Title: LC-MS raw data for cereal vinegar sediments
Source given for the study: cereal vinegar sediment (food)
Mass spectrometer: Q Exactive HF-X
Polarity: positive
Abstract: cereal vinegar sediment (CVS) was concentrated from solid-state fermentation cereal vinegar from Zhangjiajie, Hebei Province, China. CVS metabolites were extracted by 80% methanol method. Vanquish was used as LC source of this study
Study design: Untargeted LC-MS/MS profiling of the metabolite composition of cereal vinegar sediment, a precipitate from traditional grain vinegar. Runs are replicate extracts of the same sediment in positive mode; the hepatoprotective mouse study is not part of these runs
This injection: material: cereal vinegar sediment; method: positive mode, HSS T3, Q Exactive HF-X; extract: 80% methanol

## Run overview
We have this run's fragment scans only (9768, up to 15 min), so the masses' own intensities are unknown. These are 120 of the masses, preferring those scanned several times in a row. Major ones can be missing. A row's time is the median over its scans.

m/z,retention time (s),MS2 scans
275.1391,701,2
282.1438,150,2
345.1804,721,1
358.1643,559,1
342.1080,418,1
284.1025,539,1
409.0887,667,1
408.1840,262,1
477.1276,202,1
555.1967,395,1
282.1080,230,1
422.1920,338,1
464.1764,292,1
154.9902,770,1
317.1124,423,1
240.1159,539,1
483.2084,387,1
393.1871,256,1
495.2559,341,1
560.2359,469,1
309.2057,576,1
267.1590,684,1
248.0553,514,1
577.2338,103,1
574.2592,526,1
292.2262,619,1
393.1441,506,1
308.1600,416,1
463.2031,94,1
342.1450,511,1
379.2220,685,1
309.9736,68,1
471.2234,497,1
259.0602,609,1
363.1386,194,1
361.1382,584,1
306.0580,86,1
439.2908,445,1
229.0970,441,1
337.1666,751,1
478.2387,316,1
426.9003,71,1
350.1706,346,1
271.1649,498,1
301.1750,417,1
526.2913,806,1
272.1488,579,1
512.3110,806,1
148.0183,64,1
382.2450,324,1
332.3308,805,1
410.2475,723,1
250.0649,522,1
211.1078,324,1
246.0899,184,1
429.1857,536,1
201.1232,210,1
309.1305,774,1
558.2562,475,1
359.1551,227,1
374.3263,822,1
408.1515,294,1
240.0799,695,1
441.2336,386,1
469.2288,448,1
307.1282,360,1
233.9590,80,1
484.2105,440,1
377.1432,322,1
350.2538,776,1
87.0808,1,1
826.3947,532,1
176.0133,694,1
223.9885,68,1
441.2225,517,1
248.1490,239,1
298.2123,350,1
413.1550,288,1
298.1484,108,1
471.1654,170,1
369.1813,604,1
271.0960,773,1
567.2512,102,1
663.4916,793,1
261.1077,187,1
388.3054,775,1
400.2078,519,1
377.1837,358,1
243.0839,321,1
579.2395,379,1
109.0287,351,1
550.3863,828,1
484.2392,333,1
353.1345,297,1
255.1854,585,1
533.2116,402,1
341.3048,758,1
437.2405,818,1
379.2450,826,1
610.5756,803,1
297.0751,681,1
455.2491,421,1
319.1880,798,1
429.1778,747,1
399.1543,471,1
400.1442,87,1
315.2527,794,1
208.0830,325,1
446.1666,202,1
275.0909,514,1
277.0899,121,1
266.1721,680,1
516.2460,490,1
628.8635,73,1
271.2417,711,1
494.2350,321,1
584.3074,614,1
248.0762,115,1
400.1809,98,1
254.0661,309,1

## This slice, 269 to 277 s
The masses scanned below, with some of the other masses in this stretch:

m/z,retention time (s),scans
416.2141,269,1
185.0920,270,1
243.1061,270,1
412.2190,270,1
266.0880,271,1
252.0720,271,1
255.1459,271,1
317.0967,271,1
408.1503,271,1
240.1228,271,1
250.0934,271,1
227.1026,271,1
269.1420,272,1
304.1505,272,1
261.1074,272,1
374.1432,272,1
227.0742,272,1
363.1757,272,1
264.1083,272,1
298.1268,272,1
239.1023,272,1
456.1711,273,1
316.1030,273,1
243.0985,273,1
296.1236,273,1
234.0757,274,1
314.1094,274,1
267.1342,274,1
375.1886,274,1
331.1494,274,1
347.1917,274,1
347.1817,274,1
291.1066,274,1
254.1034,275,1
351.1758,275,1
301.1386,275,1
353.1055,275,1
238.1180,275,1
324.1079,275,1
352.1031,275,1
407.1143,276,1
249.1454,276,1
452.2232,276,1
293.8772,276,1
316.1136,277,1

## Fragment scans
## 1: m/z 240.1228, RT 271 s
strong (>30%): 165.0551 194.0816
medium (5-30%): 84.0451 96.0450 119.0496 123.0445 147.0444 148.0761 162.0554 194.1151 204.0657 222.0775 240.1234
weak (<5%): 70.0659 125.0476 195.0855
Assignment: [M+H]+ of C12H17NO4; a weak lead is 3-(4-hydroxyphenyl)-2-(2-hydroxypropylamino)propanoic acid, CC(O)CNC(Cc1ccc(O)cc1)C(=O)O or something close to it.
Possible structures for C12H17NO4 [M+H]+ (probability): 0.26 3-(4-hydroxyphenyl)-2-(2-hydroxypropylamino)propanoic acid, CC(O)CNC(Cc1ccc(O)cc1)C(=O)O | 0.21 CC(CO)NC(Cc1ccc(O)cc1)C(=O)O | 0.06 3-(4-hydroxyphenyl)-2-(3-hydroxypropylamino)propanoic acid, O=C(O)C(Cc1ccc(O)cc1)NCCCO | 0.47 something else
Fragment ions: 70.0659: C4H8N+ | 84.0451: C4H6NO+ | 96.0450: C5H6NO+ | 119.0496: C8H7O+ | 123.0445: C7H7O2+ | 147.0444: C9H7O2+ | 148.0761: C9H10NO+ (C3H8O3 lost) | 162.0554: C9H8NO2+ | 165.0551: C9H9O3+ (C3H9NO lost) | 194.0816: C10H12NO3+ (C2H6O lost) | 240.1234: precursor

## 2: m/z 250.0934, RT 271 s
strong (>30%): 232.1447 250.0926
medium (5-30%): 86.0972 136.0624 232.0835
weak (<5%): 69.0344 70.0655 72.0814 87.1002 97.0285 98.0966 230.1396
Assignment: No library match. Formula: undetermined. Neutral losses: H2O to 232.0835. Fragments with one fitting formula: 136.0624 C5H6N5+, 98.0966 C6H12N+, 97.0285 C5H5O2+, 86.0972 C5H12N+, 70.0655 C4H8N+. Possible markers: 136.0624 (protonated adenine), 86.0972 (leucine or isoleucine immonium).

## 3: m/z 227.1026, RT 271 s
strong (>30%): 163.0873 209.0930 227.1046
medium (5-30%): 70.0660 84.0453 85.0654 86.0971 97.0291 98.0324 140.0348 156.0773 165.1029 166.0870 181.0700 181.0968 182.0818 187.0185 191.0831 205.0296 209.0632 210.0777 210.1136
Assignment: C10H15N2O4+; most likely C10H14N2O4 as [M+H]+. No structure assigned. Likely class: Carboxylic acids and derivatives.
Fragment ions: 70.0660: C4H8N+ | 84.0453: C4H6NO+ | 85.0654: C5H9O+ | 86.0971: C5H12N+ | 97.0291: C5H5O2+ | 140.0348: C6H6NO3+ (C4H9NO lost) | 163.0873: C9H11N2O+ (CH2O2 + H2O lost) | 165.1029: C9H13N2O+ (CH2O3 lost) | 166.0870: C9H12NO2+ (CH3NO2 lost) | 182.0818: C9H12NO3+ (CH3NO lost) | 191.0831: C10H11N2O2+ (2 H2O lost) | 209.0930: C10H13N2O3+ (H2O lost) | 210.0777: C10H12NO4+ (NH3 lost) | 227.1046: precursor

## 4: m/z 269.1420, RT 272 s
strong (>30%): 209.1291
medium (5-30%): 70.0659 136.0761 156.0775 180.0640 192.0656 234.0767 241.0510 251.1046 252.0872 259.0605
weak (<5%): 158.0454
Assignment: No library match. Formula: undetermined. Fragments with one fitting formula: 136.0761 C8H10NO+, 70.0659 C4H8N+. Possible markers: 136.0761 (tyrosine immonium), 70.0659 (proline immonium).

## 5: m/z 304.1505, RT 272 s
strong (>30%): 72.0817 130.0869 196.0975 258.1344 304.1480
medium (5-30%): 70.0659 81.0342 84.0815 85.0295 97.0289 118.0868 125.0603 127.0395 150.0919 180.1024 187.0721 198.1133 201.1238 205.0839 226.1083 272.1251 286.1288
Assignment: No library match. Formula: undetermined. Neutral losses: CH4O to 272.1251. Fragments with one fitting formula: 150.0919 C9H12NO+, 130.0869 C6H12NO2+, 127.0395 C6H7O3+, 125.0603 C7H9O2+, 118.0868 C5H12NO2+, 97.0289 C5H5O2+, 84.0815 C5H10N+, 81.0342 C5H5O+, 70.0659 C4H8N+. Possible markers: 70.0659 (proline immonium).

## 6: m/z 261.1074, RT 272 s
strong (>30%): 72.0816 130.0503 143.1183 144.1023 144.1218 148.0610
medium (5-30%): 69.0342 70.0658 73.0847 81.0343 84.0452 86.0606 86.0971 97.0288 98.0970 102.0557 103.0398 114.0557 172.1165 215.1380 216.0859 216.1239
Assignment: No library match. Formula: undetermined. Fragments with one fitting formula: 148.0610 C5H10NO4+, 144.1023 C7H14NO2+, 143.1183 C7H15N2O+, 130.0503 C5H8NO3+, 114.0557 C5H8NO2+, 103.0398 C4H7O3+, 102.0557 C4H8NO2+, 98.0970 C6H12N+, 97.0288 C5H5O2+, 86.0971 C5H12N+, 86.0606 C4H8NO+, 84.0452 C4H6NO+, 81.0343 C5H5O+, 70.0658 C4H8N+, 69.0342 C4H5O+. Possible markers: 86.0971 (leucine or isoleucine immonium), 84.0452 (glutamate or glutamine fragment).

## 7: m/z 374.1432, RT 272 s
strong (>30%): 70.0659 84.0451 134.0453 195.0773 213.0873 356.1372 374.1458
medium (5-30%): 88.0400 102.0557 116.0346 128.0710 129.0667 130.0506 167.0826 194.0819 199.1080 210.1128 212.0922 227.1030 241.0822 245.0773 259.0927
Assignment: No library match. Formula: undetermined. Neutral losses: C6H10O5 to 212.0922, C6H12O6 to 194.0819. Fragments with one fitting formula: 167.0826 C8H11N2O2+, 130.0506 C5H8NO3+, 129.0667 C5H9N2O2+, 128.0710 C6H10NO2+, 116.0346 C4H6NO3+, 102.0557 C4H8NO2+, 88.0400 C3H6NO2+, 84.0451 C4H6NO+, 70.0659 C4H8N+. Possible markers: 84.0451 (glutamate or glutamine fragment), 70.0659 (proline immonium).

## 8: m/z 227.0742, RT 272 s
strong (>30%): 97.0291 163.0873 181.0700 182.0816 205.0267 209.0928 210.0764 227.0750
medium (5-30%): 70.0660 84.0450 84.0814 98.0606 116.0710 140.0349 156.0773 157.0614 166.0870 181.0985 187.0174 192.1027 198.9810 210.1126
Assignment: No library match. Formula: undetermined. Neutral losses: CH2O2 to 181.0700. Fragments with one fitting formula: 166.0870 C9H12NO2+, 157.0614 C6H9N2O3+, 156.0773 C6H10N3O2+, 97.0291 C5H5O2+.

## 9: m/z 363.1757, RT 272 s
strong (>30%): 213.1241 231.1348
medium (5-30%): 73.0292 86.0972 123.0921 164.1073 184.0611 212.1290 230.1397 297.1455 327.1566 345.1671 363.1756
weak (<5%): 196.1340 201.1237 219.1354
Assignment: C15H27N2O8+; most likely C15H26N2O8 as [M+H]+. No structure assigned.
Fragment ions: 73.0292: C3H5O2+ | 86.0972: C5H12N+ | 123.0921: C7H11N2+ | 164.1073: C10H14NO+ | 184.0611: C8H10NO4+ | 196.1340: C11H18NO2+ | 201.1237: C9H17N2O3+ | 212.1290: C11H18NO3+ | 213.1241: C10H17N2O3+ | 219.1354: C9H19N2O4+ | 230.1397: C11H20NO4+ | 231.1348: C10H19N2O4+ | 297.1455: C14H21N2O5+ | 327.1566: C15H23N2O6+ (2 H2O lost) | 345.1671: C15H25N2O7+ (H2O lost) | 363.1756: precursor

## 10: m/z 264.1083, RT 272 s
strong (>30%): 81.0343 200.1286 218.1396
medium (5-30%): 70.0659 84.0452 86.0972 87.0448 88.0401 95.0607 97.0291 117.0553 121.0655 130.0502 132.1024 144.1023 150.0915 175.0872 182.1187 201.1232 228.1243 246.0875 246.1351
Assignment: Ion formula probably C10H18NO7+. This ion alone may not settle the call.

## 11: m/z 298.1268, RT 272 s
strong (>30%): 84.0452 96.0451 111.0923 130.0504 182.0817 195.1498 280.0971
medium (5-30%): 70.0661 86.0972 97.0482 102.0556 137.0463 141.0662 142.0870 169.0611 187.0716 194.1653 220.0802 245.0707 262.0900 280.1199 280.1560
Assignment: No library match. Formula: undetermined. Neutral losses: C6H6 to 220.0802. Fragments with one fitting formula: 142.0870 C7H12NO2+, 141.0662 C6H9N2O2+, 137.0463 C5H5N4O+, 130.0504 C5H8NO3+, 111.0923 C6H11N2+, 102.0556 C4H8NO2+, 96.0451 C5H6NO+, 86.0972 C5H12N+, 84.0452 C4H6NO+. Possible markers: 84.0452 (glutamate or glutamine fragment).

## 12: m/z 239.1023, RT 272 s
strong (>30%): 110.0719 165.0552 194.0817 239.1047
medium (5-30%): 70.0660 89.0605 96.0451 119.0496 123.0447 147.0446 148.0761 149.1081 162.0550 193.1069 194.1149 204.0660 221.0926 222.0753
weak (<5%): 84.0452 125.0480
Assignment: C11H15N2O4+; most likely C11H14N2O4 as [M+H]+. No structure assigned.
Fragment ions: 70.0660: C4H8N+ | 84.0452: C4H6NO+ | 89.0605: C4H9O2+ | 96.0451: C5H6NO+ | 119.0496: C8H7O+ | 123.0447: C7H7O2+ | 147.0446: C9H7O2+ (C2H8N2O2 lost) | 148.0761: C9H10NO+ (C2H5NO3 lost) | 149.1081: C9H13N2+ (C2H2O4 lost) | 162.0550: C9H8NO2+ (C2H7NO2 lost) | 165.0552: C9H9O3+ (C2H6N2O lost) | 194.0817: C10H12NO3+ (CH3NO lost) | 204.0660: C11H10NO3+ (H2O + NH3 lost) | 221.0926: C11H13N2O3+ (H2O lost) | 239.1047: precursor

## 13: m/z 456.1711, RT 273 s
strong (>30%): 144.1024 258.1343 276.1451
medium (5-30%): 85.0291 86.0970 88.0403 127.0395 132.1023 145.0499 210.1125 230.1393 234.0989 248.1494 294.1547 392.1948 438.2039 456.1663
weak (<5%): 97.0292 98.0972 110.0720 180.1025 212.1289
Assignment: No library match. Formula: undetermined. Fragments with one fitting formula: 144.1024 C7H14NO2+, 132.1023 C6H14NO2+, 127.0395 C6H7O3+, 86.0970 C5H12N+, 85.0291 C4H5O2+.

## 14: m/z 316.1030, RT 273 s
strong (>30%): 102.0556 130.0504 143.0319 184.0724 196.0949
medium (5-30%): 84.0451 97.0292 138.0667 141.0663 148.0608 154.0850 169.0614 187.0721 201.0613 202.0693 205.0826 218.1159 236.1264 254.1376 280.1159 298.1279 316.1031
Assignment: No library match. Formula: undetermined. Fragments with one fitting formula: 169.0614 C7H9N2O3+, 148.0608 C5H10NO4+, 141.0663 C6H9N2O2+, 138.0667 C6H8N3O+, 130.0504 C5H8NO3+, 102.0556 C4H8NO2+, 97.0292 C5H5O2+, 84.0451 C4H6NO+. Possible markers: 84.0451 (glutamate or glutamine fragment).

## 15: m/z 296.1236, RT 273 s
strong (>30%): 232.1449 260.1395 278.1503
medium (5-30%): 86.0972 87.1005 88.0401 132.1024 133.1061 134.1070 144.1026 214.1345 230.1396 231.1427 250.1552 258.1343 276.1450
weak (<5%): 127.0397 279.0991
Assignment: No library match. Formula: undetermined. Fragments with one fitting formula: 144.1026 C7H14NO2+, 132.1024 C6H14NO2+, 88.0401 C3H6NO2+, 86.0972 C5H12N+. Possible markers: 86.0972 (leucine or isoleucine immonium).

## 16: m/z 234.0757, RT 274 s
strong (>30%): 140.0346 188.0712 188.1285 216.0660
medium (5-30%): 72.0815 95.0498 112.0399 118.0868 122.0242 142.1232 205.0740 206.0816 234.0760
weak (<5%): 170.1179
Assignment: Composition C12H12NO4+; not identified further.
Fragment ions: 95.0498: C6H7O+ | 112.0399: C5H6NO2+ | 122.0242: C6H4NO2+ | 140.0346: C6H6NO3+ (C6H6O lost) | 188.0712: C11H10NO2+ (CH2O2 lost) | 206.0816: C11H12NO3+ (CO lost) | 216.0660: C12H10NO3+ (H2O lost) | 234.0760: precursor

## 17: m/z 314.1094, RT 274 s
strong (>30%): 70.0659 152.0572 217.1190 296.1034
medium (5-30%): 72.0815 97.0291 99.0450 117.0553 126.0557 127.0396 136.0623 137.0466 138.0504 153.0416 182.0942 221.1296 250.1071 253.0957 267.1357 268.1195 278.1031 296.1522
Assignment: Ion formula probably C11H16N5O6+.
Fragment ions: 70.0659: C4H8N+ | 72.0815: C4H10N+ | 97.0291: C5H5O2+ | 99.0450: C5H7O2+ | 117.0553: C5H9O3+ | 126.0557: C6H8NO2+ | 127.0396: C6H7O3+ | 136.0623: C5H6N5+ | 137.0466: C5H5N4O+ | 152.0572: C5H6N5O+ | 153.0416: C5H5N4O2+

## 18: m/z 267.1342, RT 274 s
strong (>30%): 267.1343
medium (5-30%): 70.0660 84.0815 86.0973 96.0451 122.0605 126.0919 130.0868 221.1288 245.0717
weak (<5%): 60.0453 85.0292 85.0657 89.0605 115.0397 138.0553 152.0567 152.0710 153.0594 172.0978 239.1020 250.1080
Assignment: Composition C13H19N2O4+; not identified further.
Fragment ions: 60.0453: C2H6NO+ | 70.0660: C4H8N+ | 84.0815: C5H10N+ | 85.0292: C4H5O2+ | 85.0657: C5H9O+ | 86.0973: C5H12N+ | 89.0605: C4H9O2+ | 96.0451: C5H6NO+ | 115.0397: C5H7O3+ | 122.0605: C7H8NO+ | 126.0919: C7H12NO+ | 130.0868: C6H12NO2+ | 138.0553: C7H8NO2+ | 152.0710: C8H10NO2+ | 172.0978: C8H14NO3+ (C5H5NO lost) | 221.1288: C12H17N2O2+ (CH2O2 lost) | 250.1080: C13H16NO4+ (NH3 lost) | 267.1343: precursor

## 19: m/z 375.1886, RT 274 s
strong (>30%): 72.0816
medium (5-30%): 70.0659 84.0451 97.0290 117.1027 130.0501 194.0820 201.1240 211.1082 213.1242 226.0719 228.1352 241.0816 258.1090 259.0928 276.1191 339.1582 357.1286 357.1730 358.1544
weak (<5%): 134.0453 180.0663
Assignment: [M+H]+ of C15H26N4O7; a weak lead is Val-Gln-Glu, CC(C)C(N)C(=O)NC(CCC(N)=O)C(=O)NC(CCC(=O)O)C(=O)O or something close to it.
Fragment ions: 70.0659: C4H8N+ | 72.0816: C4H10N+ | 84.0451: C4H6NO+ | 97.0290: C5H5O2+ | 117.1027: C5H13N2O+ | 130.0501: C5H8NO3+ | 134.0453: C4H8NO4+ | 180.0663: C9H10NO3+ | 194.0820: C10H12NO3+ | 201.1240: C9H17N2O3+ | 211.1082: C10H15N2O3+ | 213.1242: C10H17N2O3+ | 226.0719: C10H12NO5+ | 228.1352: C10H18N3O3+ | 258.1090: C10H16N3O5+ | 259.0928: C10H15N2O6+

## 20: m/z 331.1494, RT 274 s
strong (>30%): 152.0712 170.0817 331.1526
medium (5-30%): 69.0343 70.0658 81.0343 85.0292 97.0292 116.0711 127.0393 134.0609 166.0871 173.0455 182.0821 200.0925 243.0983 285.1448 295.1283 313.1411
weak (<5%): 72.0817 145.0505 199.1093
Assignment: Ion formula probably C14H23N2O7+.
Fragment ions: 69.0343: C4H5O+ | 70.0658: C4H8N+ | 72.0817: C4H10N+ | 81.0343: C5H5O+ | 85.0292: C4H5O2+ | 97.0292: C5H5O2+ | 116.0711: C5H10NO2+ | 127.0393: C6H7O3+ | 134.0609: C8H8NO+ | 145.0505: C6H9O4+ | 152.0712: C8H10NO2+ | 166.0871: C9H12NO2+ | 170.0817: C8H12NO3+ | 173.0455: C7H9O5+ | 182.0821: C9H12NO3+ | 199.1093: C9H15N2O3+ | 200.0925: C9H14NO4+ | 243.0983: C10H15N2O5+ (C4H8O2 lost) | 285.1448: C13H21N2O5+ (CH2O2 lost) | 313.1411: C14H21N2O6+ (H2O lost) | 331.1526: precursor

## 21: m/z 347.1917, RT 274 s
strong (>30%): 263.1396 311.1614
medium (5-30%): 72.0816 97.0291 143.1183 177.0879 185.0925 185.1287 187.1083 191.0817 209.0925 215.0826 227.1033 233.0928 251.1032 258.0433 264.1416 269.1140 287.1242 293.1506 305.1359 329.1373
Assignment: Ion formula probably C14H27N4O6+. This ion alone may not settle the call.

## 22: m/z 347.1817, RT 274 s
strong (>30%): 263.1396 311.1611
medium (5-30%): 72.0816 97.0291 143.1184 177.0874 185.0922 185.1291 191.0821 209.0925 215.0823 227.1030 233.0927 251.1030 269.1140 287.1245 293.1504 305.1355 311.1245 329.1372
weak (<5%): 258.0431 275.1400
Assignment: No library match. Formula candidates: C15H27N2O7+, score 0.15. Neutral losses: 2 H2O to 311.1611, 3 H2O to 293.1504, C6H10O5 to 185.1291. Fragments with one fitting formula: 143.1184 C7H15N2O+, 97.0291 C5H5O2+, 72.0816 C4H10N+.

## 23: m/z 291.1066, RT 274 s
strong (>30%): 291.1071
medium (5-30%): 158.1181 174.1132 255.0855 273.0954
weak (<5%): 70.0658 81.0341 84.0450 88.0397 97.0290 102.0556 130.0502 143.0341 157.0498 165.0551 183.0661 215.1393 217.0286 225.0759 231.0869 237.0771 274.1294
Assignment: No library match. Formula: undetermined. Neutral losses: 3 H2O to 237.0771, C2H4O2 to 231.0869. Fragments with one fitting formula: 130.0502 C5H8NO3+, 102.0556 C4H8NO2+, 97.0290 C5H5O2+, 88.0397 C3H6NO2+, 84.0450 C4H6NO+, 81.0341 C5H5O+, 70.0658 C4H8N+.

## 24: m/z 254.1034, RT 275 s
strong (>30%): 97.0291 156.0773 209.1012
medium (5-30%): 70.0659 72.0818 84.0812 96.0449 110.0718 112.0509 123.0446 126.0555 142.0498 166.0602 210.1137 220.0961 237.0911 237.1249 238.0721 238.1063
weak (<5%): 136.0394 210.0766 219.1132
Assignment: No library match. Formula: undetermined. Fragments with one fitting formula: 126.0555 C6H8NO2+, 123.0446 C7H7O2+, 112.0509 C4H6N3O+, 110.0718 C5H8N3+, 97.0291 C5H5O2+, 96.0449 C5H6NO+, 84.0812 C5H10N+, 70.0659 C4H8N+. Possible markers: 70.0659 (proline immonium).

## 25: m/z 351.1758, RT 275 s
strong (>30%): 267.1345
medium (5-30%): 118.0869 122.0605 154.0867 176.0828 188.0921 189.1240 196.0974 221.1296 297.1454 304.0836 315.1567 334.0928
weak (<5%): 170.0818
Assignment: C14H27N2O8+; most likely C14H26N2O8 as [M+H]+. No structure assigned.
Fragment ions: 118.0869: C5H12NO2+ | 122.0605: C7H8NO+ | 154.0867: C8H12NO2+ | 170.0818: C8H12NO3+ | 188.0921: C8H14NO4+ | 189.1240: C8H17N2O3+ | 221.1296: C12H17N2O2+ | 267.1345: C13H19N2O4+ | 297.1454: C14H21N2O5+ (3 H2O lost) | 315.1567: C14H23N2O6+ (2 H2O lost)

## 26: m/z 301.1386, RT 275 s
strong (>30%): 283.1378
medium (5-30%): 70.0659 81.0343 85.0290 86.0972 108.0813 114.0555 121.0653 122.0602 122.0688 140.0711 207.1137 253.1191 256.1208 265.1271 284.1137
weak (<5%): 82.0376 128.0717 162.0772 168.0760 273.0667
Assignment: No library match. Formula: undetermined. Fragments with one fitting formula: 140.0711 C7H10NO2+, 122.0602 C7H8NO+, 121.0653 C8H9O+, 114.0555 C5H8NO2+, 108.0813 C7H10N+, 86.0972 C5H12N+, 85.0290 C4H5O2+, 81.0343 C5H5O+, 70.0659 C4H8N+.

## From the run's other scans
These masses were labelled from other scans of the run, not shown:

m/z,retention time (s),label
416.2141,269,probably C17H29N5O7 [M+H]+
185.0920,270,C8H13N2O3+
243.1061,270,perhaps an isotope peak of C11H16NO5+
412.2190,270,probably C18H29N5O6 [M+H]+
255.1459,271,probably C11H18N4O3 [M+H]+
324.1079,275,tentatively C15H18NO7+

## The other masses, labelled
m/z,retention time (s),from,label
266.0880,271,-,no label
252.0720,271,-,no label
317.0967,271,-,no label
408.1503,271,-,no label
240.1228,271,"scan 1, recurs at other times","tentatively 3-(4-hydroxyphenyl)-2-(2-hydroxypropylamino)propanoic acid or an isomer, C12H17NO4 [M+H]+ (perhaps background, or a peak's tail)"
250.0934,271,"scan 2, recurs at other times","no label (perhaps background, or a peak's tail)"
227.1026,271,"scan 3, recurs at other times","probably C10H14N2O4 [M+H]+ (perhaps background, or a peak's tail)"
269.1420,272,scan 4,no label
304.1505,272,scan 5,no label
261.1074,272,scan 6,no label
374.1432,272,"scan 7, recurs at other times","no label (perhaps background, or a peak's tail)"
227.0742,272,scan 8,no label
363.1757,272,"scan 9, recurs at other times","probably C15H26N2O8 [M+H]+ (perhaps background, or a peak's tail)"
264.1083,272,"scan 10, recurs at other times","tentatively C10H18NO7+ (perhaps background, or a peak's tail)"
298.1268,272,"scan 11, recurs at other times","no label (perhaps background, or a peak's tail)"
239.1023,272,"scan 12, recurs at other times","probably C11H14N2O4 [M+H]+ (perhaps background, or a peak's tail)"
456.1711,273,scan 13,no label
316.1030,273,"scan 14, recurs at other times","no label (perhaps background, or a peak's tail)"
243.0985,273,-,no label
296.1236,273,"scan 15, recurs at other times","no label (perhaps background, or a peak's tail)"
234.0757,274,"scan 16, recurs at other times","C12H12NO4+ (perhaps background, or a peak's tail)"
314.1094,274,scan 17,tentatively C11H16N5O6+
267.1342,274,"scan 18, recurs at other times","C13H19N2O4+ (perhaps background, or a peak's tail)"
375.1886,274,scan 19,"tentatively Val-Gln-Glu or an isomer, C15H26N4O7 [M+H]+"
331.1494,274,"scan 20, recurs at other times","tentatively C14H23N2O7+ (perhaps background, or a peak's tail)"
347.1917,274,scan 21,tentatively C14H27N4O6+
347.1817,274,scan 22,no label
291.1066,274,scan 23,no label
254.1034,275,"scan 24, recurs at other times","no label (perhaps background, or a peak's tail)"
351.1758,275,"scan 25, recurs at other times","probably C14H26N2O8 [M+H]+ (perhaps background, or a peak's tail)"
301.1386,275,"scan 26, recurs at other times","no label (perhaps background, or a peak's tail)"
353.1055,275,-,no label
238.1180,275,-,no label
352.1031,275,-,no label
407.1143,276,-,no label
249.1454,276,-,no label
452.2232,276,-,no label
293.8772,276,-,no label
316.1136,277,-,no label